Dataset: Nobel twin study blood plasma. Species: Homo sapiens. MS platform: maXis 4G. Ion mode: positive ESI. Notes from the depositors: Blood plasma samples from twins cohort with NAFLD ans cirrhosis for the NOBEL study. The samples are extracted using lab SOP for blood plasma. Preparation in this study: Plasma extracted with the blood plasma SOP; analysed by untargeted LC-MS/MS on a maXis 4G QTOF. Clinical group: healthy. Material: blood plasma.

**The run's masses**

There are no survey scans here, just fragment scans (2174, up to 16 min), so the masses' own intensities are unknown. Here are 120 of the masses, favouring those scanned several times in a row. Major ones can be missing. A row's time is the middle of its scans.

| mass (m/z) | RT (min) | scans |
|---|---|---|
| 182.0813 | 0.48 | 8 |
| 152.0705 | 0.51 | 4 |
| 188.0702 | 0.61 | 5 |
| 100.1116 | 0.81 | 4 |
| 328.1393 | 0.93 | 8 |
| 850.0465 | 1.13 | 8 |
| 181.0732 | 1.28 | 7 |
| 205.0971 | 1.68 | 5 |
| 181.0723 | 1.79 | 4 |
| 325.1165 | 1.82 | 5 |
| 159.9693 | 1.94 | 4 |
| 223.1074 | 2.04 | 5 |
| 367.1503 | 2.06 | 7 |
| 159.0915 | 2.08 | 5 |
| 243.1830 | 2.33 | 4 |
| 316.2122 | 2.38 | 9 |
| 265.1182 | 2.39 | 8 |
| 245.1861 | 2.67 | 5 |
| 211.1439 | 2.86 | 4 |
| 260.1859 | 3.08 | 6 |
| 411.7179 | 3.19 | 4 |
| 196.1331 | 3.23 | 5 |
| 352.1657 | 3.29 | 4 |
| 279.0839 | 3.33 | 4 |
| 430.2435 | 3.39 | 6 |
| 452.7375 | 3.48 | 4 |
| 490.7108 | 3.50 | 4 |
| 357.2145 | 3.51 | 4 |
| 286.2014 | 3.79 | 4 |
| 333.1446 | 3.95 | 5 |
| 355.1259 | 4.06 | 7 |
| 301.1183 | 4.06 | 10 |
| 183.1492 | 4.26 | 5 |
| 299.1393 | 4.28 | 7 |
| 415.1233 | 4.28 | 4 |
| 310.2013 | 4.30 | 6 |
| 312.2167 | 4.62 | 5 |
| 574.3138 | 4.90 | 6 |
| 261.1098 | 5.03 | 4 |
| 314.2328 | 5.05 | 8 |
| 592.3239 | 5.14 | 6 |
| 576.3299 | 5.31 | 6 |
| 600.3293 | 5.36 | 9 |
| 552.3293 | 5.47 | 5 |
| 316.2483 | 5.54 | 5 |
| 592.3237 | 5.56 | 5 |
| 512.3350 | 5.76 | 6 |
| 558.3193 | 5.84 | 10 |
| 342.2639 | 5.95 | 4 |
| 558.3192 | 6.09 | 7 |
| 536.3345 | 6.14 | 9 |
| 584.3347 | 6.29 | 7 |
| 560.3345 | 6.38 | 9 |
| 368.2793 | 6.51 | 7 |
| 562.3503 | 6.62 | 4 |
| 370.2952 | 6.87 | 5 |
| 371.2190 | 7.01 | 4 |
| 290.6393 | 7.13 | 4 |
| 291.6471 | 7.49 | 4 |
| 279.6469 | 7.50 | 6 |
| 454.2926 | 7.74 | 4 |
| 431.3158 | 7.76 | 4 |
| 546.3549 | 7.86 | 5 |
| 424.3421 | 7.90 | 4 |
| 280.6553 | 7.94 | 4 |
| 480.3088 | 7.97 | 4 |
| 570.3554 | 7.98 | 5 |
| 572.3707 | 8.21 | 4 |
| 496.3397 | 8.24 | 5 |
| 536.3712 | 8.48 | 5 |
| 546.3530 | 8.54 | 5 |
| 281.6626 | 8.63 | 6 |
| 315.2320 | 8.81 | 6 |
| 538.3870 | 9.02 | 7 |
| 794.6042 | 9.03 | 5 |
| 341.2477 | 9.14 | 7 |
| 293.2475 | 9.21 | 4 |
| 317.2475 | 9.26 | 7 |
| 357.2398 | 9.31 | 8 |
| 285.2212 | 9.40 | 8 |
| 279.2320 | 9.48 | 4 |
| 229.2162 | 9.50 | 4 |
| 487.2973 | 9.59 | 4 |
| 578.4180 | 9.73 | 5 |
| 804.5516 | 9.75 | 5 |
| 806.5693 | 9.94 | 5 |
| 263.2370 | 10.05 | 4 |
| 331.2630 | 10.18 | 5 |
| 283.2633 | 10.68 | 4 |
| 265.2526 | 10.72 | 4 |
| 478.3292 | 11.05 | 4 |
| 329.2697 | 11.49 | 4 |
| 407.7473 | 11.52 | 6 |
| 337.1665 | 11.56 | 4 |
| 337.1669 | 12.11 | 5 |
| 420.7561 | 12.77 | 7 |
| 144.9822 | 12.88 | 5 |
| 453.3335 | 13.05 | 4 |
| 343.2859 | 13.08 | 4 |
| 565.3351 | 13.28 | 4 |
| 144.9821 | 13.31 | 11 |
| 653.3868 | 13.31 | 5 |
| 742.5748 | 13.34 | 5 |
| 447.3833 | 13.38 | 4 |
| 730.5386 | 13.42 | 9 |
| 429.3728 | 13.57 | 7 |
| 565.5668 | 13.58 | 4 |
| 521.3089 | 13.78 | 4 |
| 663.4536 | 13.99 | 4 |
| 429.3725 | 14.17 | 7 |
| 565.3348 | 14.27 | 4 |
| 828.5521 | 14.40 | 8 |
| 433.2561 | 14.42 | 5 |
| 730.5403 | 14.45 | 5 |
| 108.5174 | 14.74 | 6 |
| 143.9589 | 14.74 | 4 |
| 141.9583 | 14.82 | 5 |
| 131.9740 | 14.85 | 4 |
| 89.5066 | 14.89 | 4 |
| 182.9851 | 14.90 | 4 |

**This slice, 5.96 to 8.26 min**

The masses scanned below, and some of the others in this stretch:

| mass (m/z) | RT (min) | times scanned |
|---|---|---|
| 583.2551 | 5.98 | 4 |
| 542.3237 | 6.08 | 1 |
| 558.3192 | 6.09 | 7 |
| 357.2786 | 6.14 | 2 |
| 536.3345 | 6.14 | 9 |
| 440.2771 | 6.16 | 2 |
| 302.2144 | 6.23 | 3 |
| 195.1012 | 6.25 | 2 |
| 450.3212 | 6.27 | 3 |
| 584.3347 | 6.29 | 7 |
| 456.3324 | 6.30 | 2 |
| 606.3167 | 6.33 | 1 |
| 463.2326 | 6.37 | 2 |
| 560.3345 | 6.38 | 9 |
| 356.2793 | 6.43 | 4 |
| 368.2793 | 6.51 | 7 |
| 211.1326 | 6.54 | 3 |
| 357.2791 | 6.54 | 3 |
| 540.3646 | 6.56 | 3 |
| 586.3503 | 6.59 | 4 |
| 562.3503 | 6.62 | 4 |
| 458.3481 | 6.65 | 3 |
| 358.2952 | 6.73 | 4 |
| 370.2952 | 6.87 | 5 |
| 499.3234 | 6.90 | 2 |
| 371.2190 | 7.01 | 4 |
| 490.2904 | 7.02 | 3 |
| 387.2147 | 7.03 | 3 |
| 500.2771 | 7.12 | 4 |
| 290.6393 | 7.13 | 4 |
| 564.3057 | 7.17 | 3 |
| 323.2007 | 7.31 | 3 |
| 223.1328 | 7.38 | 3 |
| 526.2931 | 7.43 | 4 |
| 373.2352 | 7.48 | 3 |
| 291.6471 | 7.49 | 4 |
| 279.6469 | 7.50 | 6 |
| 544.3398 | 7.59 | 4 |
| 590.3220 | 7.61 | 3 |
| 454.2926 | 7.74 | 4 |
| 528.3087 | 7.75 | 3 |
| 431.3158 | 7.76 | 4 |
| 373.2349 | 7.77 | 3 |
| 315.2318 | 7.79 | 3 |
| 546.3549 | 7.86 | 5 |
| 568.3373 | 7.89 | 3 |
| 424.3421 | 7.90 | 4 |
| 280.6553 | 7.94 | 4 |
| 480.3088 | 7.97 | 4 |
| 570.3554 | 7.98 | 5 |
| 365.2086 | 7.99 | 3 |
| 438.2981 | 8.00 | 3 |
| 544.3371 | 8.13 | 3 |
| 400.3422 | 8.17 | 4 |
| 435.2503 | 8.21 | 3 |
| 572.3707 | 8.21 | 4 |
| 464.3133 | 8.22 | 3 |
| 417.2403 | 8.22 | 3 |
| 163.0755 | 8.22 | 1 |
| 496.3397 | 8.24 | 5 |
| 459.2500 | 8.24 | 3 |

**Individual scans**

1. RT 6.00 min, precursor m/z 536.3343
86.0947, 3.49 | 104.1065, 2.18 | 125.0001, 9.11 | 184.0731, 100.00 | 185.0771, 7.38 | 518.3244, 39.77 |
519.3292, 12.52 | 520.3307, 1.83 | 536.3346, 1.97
Ion C26H51NO8P+, likely [M+H]+ of C26H50NO8P; structure open. (p = 0.81). Class: Glycerophospholipids.
Peak assignments: m/z 536.3346 C26H51NO8P+ precursor; m/z 518.3244 C26H49NO7P+; m/z 125.0001 C2H6O4P+

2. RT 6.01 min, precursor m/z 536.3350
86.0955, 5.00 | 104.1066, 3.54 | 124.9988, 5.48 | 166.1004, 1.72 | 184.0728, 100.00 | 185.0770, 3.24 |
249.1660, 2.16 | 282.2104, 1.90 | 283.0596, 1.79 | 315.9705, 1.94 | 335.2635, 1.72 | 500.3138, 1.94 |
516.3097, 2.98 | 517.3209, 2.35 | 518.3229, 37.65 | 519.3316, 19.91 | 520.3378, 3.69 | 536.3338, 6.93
Ion C26H51NO8P+, likely [M+H]+ of C26H50NO8P; structure open. (p = 0.78).
Peak assignments: m/z 536.3338 C26H51NO8P+ precursor; m/z 518.3229 C26H49NO7P+; m/z 124.9988 C2H6O4P+; m/z 86.0955 C5H12N+

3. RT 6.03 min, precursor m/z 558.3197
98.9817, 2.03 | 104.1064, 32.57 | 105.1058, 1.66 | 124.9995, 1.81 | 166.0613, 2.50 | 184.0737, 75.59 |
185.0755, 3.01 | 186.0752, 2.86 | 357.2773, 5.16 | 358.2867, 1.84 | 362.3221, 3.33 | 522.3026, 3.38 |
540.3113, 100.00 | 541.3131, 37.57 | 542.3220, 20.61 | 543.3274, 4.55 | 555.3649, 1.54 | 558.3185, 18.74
Ion formula C28H49NO8P+; adduct and structure open.

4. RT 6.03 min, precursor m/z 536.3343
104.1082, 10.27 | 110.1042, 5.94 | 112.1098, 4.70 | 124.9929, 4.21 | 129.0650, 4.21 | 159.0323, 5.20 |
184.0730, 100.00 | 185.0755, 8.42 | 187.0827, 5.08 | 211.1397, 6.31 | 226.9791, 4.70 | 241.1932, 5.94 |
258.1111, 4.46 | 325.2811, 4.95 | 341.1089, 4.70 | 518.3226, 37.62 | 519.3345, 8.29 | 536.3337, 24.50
Ion C26H51NO8P+, likely [M+H]+ of C26H50NO8P; structure open. (p = 0.97).
Peak assignments: m/z 536.3337 C26H51NO8P+ precursor; m/z 518.3226 C26H49NO7P+; m/z 258.1111 C15H16NO3+

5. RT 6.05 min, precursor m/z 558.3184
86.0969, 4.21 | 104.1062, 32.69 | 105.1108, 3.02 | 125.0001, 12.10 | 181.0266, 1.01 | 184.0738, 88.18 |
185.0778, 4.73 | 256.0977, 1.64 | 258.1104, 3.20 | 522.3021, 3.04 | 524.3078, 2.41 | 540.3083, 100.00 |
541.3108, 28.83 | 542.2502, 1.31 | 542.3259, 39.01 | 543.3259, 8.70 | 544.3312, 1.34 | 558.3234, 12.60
Ion formula C26H50NNaO8P+; adduct and structure open. This ion alone may not settle the call.

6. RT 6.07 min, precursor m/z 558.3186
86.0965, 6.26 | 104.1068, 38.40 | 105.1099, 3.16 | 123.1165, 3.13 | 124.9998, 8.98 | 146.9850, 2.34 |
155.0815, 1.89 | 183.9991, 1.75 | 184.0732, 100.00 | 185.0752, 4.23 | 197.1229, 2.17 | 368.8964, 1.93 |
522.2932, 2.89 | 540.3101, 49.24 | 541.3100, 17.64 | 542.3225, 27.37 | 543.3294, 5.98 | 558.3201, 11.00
Ion C28H49NO8P+, likely [M+H]+ of C28H48NO8P; structure open. (p = 0.90). Class: Glycerophospholipids.
Peak assignments: m/z 124.9998 C2H6O4P+; m/z 104.1068 C5H14NO+; m/z 86.0965 C5H12N+

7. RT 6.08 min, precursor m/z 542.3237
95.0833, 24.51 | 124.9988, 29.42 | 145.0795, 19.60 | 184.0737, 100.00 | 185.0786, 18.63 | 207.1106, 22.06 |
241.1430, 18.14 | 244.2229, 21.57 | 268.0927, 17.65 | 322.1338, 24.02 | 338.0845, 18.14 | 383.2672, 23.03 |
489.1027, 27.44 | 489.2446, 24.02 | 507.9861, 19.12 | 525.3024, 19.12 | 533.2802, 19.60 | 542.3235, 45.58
Tentatively the lipid LPC 20:5 (C28H48NO7P, [M+H]+).

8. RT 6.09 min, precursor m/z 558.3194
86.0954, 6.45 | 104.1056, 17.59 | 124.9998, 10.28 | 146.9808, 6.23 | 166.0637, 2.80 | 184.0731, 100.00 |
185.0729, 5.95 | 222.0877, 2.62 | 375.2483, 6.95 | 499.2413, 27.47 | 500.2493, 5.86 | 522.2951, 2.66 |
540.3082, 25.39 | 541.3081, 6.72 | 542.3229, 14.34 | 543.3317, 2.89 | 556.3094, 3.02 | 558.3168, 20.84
Ion formula C28H49NO8P+; adduct and structure open. This scan alone may not settle the call. (p = 0.95).
Peak assignments: m/z 540.3082 C28H47NO7P+; m/z 124.9998 C2H6O4P+; m/z 86.0954 C5H12N+

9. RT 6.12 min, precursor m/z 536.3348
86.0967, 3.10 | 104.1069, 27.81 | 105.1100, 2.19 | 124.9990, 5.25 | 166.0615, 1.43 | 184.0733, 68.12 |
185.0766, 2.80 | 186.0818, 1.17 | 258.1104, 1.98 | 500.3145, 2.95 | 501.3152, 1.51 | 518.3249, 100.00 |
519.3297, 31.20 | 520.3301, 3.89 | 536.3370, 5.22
Ion C26H51NO8P+, likely [M+H]+ of C26H50NO8P; structure open. (p = 0.81). Class: Glycerophospholipids.
Peak assignments: m/z 536.3370 C26H51NO8P+ precursor; m/z 518.3249 C26H49NO7P+; m/z 124.9990 C2H6O4P+; m/z 104.1069 C5H14NO+

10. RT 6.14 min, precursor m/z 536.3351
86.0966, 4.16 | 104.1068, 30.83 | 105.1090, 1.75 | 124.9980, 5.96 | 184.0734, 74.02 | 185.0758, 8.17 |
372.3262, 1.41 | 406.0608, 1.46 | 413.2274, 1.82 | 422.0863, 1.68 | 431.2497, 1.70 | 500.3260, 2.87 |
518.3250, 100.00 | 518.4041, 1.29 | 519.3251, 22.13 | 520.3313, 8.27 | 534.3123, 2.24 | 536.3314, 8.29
Ion C26H51NO8P+, likely [M+H]+ of C26H50NO8P; structure open. (p = 0.81). Class: Glycerophospholipids.
Peak assignments: m/z 536.3314 C26H51NO8P+ precursor; m/z 518.3250 C26H49NO7P+; m/z 104.1068 C5H14NO+; m/z 86.0966 C5H12N+

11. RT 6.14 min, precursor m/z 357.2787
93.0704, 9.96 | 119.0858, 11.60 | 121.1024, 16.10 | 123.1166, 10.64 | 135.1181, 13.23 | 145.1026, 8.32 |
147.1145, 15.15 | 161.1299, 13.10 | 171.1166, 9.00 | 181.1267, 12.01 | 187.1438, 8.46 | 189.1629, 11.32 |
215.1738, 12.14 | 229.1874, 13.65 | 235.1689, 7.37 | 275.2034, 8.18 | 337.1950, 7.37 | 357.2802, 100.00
Ion formula C24H37O2+; adduct and structure open.

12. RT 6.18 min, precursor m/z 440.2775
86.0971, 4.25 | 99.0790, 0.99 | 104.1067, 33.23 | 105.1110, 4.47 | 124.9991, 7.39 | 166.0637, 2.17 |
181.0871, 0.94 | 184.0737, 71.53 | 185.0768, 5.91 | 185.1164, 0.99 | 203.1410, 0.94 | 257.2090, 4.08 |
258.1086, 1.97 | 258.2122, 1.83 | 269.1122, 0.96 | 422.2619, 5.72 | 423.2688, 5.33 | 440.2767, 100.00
Level 3: LPC 12:0 | C20H42NO7P | [M+H]+.
Peak assignments: m/z 440.2767 C20H43NO7P+ precursor; m/z 124.9991 C2H6O4P+; m/z 104.1067 C5H14NO+; m/z 86.0971 C5H12N+

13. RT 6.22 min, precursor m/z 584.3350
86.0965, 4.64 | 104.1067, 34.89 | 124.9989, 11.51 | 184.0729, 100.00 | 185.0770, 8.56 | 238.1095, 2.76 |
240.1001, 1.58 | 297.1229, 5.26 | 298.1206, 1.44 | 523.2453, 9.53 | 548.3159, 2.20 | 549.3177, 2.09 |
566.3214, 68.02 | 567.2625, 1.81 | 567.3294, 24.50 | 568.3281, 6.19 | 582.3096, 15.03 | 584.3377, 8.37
Ion C30H51NO8P+, likely [M+H]+ of C30H50NO8P; structure open. (p = 0.94). Class: Glycerophospholipids.
Peak assignments: m/z 584.3377 C30H51NO8P+ precursor; m/z 567.3294 C30H50NO7P+•; m/z 566.3214 C30H49NO7P+; m/z 124.9989 C2H6O4P+; m/z 104.1067 C5H14NO+; m/z 86.0965 C5H12N+

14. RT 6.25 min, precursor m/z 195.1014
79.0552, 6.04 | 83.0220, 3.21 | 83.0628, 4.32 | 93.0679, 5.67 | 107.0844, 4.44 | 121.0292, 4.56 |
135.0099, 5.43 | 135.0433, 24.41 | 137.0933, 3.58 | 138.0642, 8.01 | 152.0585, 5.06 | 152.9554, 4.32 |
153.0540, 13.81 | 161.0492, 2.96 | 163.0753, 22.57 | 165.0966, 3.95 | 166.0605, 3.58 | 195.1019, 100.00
Ion formula C11H15O3+; adduct and structure open. (p = 0.98).
Peak assignments: m/z 195.1019 C11H15O3+ precursor; m/z 163.0753 C10H11O2+; m/z 153.0540 C8H9O3+; m/z 135.0433 C8H7O2+; m/z 121.0292 C7H5O2+; m/z 107.0844 C8H11+

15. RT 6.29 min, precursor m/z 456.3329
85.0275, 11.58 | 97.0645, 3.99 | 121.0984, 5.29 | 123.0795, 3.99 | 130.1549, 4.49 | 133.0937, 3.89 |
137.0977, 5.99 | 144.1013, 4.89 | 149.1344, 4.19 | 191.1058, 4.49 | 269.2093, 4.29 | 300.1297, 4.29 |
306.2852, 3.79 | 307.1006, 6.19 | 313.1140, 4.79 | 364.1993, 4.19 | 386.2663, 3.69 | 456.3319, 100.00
CAR 18:2;O2, C25H45NO6, [M+H]+; acylcarnitine by its class-specific fragments. Only the carbons, unsaturation and extra oxygens of the chain are known.
Peak assignments: m/z 456.3319 C25H46NO6+ precursor; m/z 191.1058 C12H15O2+; m/z 144.1013 C7H14NO2+; m/z 123.0795 C8H11O+; m/z 97.0645 C6H9O+; m/z 85.0275 C4H5O2+

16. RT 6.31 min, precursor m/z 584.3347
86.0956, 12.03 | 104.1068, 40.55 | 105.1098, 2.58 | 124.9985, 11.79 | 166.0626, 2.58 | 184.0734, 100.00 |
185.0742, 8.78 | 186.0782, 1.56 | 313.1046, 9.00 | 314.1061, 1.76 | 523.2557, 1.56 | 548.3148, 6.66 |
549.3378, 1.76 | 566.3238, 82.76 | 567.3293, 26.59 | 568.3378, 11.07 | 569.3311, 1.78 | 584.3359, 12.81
Ion C30H51NO8P+, likely [M+H]+ of C30H50NO8P; structure open. (p = 0.94). Class: Glycerophospholipids.
Peak assignments: m/z 584.3359 C30H51NO8P+ precursor; m/z 566.3238 C30H49NO7P+; m/z 548.3148 C30H47NO6P+; m/z 313.1046 C11H22O8P+; m/z 104.1068 C5H14NO+; m/z 86.0956 C5H12N+

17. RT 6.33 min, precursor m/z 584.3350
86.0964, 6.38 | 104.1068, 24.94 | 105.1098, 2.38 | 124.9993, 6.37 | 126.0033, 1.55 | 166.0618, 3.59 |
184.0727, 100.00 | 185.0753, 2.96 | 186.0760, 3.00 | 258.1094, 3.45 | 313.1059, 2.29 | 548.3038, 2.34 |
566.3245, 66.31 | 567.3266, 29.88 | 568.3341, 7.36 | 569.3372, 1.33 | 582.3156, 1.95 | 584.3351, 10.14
Ion C30H51NO8P+, likely [M+H]+ of C30H50NO8P; structure open. (p = 0.95). Class: Glycerophospholipids.
Peak assignments: m/z 584.3351 C30H51NO8P+ precursor; m/z 566.3245 C30H49NO7P+; m/z 124.9993 C2H6O4P+; m/z 104.1068 C5H14NO+; m/z 86.0964 C5H12N+

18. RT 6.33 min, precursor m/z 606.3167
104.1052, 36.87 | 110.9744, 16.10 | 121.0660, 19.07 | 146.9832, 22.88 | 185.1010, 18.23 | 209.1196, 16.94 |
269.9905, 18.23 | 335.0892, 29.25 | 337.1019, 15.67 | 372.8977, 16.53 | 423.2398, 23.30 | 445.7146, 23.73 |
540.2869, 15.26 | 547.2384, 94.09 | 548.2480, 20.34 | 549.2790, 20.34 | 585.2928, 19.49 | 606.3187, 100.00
Appears at about the same time as scan 13, and the two masses fit one molecule, C30H50NO8P, as [M+H]+ there and [M+Na]+ here. That would make the ion C30H50NNaO8P+.

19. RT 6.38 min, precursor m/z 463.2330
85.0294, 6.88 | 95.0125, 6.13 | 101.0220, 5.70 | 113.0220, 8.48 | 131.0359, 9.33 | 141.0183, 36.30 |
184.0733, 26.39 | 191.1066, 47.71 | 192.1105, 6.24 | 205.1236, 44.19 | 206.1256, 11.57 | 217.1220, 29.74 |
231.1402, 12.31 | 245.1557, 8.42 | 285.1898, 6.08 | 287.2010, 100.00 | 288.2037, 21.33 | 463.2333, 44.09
Ion formula C25H35O8+; adduct and structure open. (p = 0.98).
Peak assignments: m/z 463.2333 C25H35O8+ precursor; m/z 287.2010 C19H27O2+; m/z 217.1220 C14H17O2+; m/z 191.1066 C12H15O2+; m/z 141.0183 C6H5O4+; m/z 95.0125 C5H3O2+

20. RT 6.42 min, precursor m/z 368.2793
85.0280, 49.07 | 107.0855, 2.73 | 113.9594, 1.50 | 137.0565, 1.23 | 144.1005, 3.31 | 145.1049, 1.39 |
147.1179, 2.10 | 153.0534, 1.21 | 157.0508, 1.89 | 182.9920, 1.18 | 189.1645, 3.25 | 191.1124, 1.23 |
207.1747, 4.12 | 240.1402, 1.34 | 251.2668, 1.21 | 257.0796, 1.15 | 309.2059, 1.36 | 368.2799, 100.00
acylcarnitine; CAR 14:2; C21H37NO4; [M+H]+. The chain is known only by its carbons and double bonds.
Peak assignments: m/z 368.2799 C21H38NO4+ precursor; m/z 207.1747 C14H23O+; m/z 107.0855 C8H11+; m/z 85.0280 C4H5O2+

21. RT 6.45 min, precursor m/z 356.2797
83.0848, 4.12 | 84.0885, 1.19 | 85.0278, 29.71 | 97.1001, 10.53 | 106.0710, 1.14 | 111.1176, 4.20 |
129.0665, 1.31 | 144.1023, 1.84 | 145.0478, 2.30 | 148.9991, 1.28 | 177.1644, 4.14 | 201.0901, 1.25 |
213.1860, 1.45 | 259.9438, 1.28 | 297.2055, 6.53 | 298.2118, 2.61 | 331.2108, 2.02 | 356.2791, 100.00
[M+H]+ of CAR 13:1, C20H37NO4 (rule-based lipid annotation).
Peak assignments: m/z 356.2791 C20H38NO4+ precursor; m/z 297.2055 C17H29O4+; m/z 177.1644 C13H21+; m/z 144.1023 C7H14NO2+; m/z 111.1176 C8H15+; m/z 97.1001 C7H13+; m/z 85.0278 C4H5O2+; m/z 83.0848 C6H11+

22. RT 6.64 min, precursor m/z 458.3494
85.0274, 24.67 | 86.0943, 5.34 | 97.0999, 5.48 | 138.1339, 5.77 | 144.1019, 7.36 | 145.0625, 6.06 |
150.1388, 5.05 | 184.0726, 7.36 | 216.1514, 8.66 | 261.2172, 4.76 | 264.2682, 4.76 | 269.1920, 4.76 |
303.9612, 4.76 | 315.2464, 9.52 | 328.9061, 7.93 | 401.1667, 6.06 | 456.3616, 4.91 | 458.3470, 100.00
Level 3: CAR 18:1;O2 | C25H47NO6 | [M+H]+.
Peak assignments: m/z 458.3470 C25H48NO6+ precursor; m/z 264.2682 C18H34N+; m/z 216.1514 C15H20O+•; m/z 144.1019 C7H14NO2+; m/z 85.0274 C4H5O2+

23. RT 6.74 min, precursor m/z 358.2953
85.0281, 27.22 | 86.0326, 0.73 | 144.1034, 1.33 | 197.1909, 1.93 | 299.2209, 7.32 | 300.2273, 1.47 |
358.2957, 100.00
Ion formula C20H40NO4+; adduct and structure open. (p = 1.00). Class: Fatty Acyls.
Peak assignments: m/z 358.2957 C20H40NO4+ precursor; m/z 299.2209 C17H31O4+; m/z 85.0281 C4H5O2+

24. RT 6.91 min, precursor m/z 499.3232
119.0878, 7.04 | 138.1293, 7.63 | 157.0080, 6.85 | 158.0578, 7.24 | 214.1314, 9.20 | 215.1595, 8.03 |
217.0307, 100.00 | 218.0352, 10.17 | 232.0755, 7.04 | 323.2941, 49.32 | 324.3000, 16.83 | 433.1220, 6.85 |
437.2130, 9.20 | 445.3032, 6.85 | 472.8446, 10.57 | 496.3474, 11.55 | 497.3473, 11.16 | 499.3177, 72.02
Unknown.

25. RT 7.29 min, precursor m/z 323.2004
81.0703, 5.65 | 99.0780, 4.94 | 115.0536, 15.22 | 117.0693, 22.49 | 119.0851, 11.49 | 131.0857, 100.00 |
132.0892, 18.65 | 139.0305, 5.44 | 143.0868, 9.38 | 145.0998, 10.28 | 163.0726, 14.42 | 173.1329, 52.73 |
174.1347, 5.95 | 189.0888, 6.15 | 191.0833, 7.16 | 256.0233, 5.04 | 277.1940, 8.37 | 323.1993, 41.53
Ion formula C22H27O2+; adduct and structure open. (p = 0.99).
Peak assignments: m/z 323.1993 C22H27O2+ precursor; m/z 277.1940 C21H25+; m/z 173.1329 C13H17+; m/z 131.0857 C10H11+; m/z 119.0851 C9H11+; m/z 117.0693 C9H9+; m/z 115.0536 C9H7+; m/z 81.0703 C6H9+

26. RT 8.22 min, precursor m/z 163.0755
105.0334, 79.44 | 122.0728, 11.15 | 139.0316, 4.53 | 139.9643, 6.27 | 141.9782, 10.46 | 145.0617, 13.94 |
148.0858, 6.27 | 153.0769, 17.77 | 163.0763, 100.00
Ion C10H11O2+, likely [M+H]+ of C10H10O2; structure open. (p = 0.98).
Chance of each structure for C10H10O2 [M+H]+: Benzoylacetone, CC(=O)CC(=O)c1ccccc1 0.42; Allyl benzoate, C=CCOC(=O)c1ccccc1 0.11; 1-(7-methoxycyclohepta-1,3,4,6-tetraen-1-yl)ethanone, COC1=CC=C=CC=C1C(C)=O 0.06; none of these 0.41
Peak assignments: m/z 163.0763 C10H11O2+ precursor; m/z 122.0728 C8H10O+•; m/z 105.0334 C7H5O+

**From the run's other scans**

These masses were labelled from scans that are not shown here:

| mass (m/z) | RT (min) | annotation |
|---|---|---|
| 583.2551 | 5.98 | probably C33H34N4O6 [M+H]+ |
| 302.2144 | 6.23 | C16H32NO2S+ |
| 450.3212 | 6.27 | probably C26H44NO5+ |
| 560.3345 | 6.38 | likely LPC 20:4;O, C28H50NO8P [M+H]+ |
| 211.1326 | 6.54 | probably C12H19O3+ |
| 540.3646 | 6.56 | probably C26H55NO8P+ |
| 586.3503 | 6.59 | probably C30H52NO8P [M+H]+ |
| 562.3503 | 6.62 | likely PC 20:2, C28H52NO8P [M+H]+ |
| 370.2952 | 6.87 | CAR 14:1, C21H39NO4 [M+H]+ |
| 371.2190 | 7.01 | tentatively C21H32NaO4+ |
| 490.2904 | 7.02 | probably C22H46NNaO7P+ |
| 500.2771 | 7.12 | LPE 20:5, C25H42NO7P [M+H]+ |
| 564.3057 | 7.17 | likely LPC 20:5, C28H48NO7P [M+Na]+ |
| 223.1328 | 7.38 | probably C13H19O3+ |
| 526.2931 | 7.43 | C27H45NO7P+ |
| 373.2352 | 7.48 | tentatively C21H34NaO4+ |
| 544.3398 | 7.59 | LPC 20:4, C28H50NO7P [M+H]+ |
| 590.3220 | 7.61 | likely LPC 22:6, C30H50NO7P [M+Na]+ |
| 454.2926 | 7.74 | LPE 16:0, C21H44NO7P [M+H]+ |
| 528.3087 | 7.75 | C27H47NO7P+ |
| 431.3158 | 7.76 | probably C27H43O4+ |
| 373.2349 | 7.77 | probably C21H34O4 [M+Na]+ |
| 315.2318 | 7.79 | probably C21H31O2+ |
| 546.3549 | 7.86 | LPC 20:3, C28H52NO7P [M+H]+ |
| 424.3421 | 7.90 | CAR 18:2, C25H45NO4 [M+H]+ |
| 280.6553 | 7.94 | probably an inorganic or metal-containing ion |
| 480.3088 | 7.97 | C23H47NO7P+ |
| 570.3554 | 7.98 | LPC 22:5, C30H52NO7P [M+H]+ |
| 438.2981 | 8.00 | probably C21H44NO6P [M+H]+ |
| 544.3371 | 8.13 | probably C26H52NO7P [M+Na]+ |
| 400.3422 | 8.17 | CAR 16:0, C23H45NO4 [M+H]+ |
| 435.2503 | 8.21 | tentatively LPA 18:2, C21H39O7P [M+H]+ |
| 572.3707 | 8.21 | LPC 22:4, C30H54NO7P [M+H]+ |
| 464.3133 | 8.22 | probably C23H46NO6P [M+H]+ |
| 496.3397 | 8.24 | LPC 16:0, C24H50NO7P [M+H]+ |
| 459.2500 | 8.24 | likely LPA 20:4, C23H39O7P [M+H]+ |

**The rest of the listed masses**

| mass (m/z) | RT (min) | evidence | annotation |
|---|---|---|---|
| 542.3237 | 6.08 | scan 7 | tentatively LPC 20:5, C28H48NO7P [M+H]+ |
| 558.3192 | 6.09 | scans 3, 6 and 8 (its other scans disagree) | probably C28H48NO8P [M+H]+ |
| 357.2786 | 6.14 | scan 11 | probably C24H37O2+ |
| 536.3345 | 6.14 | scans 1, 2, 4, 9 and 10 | probably C26H50NO8P [M+H]+ |
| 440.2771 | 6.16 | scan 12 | LPC 12:0, C20H42NO7P [M+H]+ |
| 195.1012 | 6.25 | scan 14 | C11H15O3+ |
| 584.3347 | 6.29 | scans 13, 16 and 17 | probably C30H50NO8P [M+H]+ |
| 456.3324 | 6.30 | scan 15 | CAR 18:2;O2, C25H45NO6 [M+H]+ |
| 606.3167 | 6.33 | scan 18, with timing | probably [M+Na]+ of the molecule that gives 584.3347 (C30H50NO8P) |
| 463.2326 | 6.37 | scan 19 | C25H35O8+ |
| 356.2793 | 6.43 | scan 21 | CAR 13:1, C20H37NO4 [M+H]+ |
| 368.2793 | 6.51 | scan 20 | CAR 14:2, C21H37NO4 [M+H]+ |
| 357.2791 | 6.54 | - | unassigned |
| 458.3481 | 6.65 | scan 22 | CAR 18:1;O2, C25H47NO6 [M+H]+ |
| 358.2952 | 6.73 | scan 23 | C20H40NO4+ |
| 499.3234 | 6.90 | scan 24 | unassigned |
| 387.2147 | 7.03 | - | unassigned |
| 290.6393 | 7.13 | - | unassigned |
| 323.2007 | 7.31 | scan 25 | C22H27O2+ |
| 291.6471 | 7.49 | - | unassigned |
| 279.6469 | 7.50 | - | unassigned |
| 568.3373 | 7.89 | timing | probably [M+Na]+ of the molecule that gives 546.3549 (LPC 20:3) |
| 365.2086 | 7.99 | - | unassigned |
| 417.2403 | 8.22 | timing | probably [M+H-H2O]+ of the molecule that gives 435.2503 (tentatively LPA 18:2) |
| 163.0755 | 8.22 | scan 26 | probably C10H10O2 [M+H]+ |

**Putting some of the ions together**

- At 6.29 min, 2 masses probably come from one molecule, C30H50NO8P: 584.3347 [M+H]+ and 606.3167 [M+Na]+.
- At 7.86 min, 2 masses probably come from one molecule, LPC 20:3 (C28H52NO7P): 546.3549 [M+H]+ and 568.3373 [M+Na]+.
- At 8.21 min, 2 masses probably come from one molecule, tentatively LPA 18:2 (C21H39O7P): 435.2503 [M+H]+ and 417.2403 [M+H-H2O]+.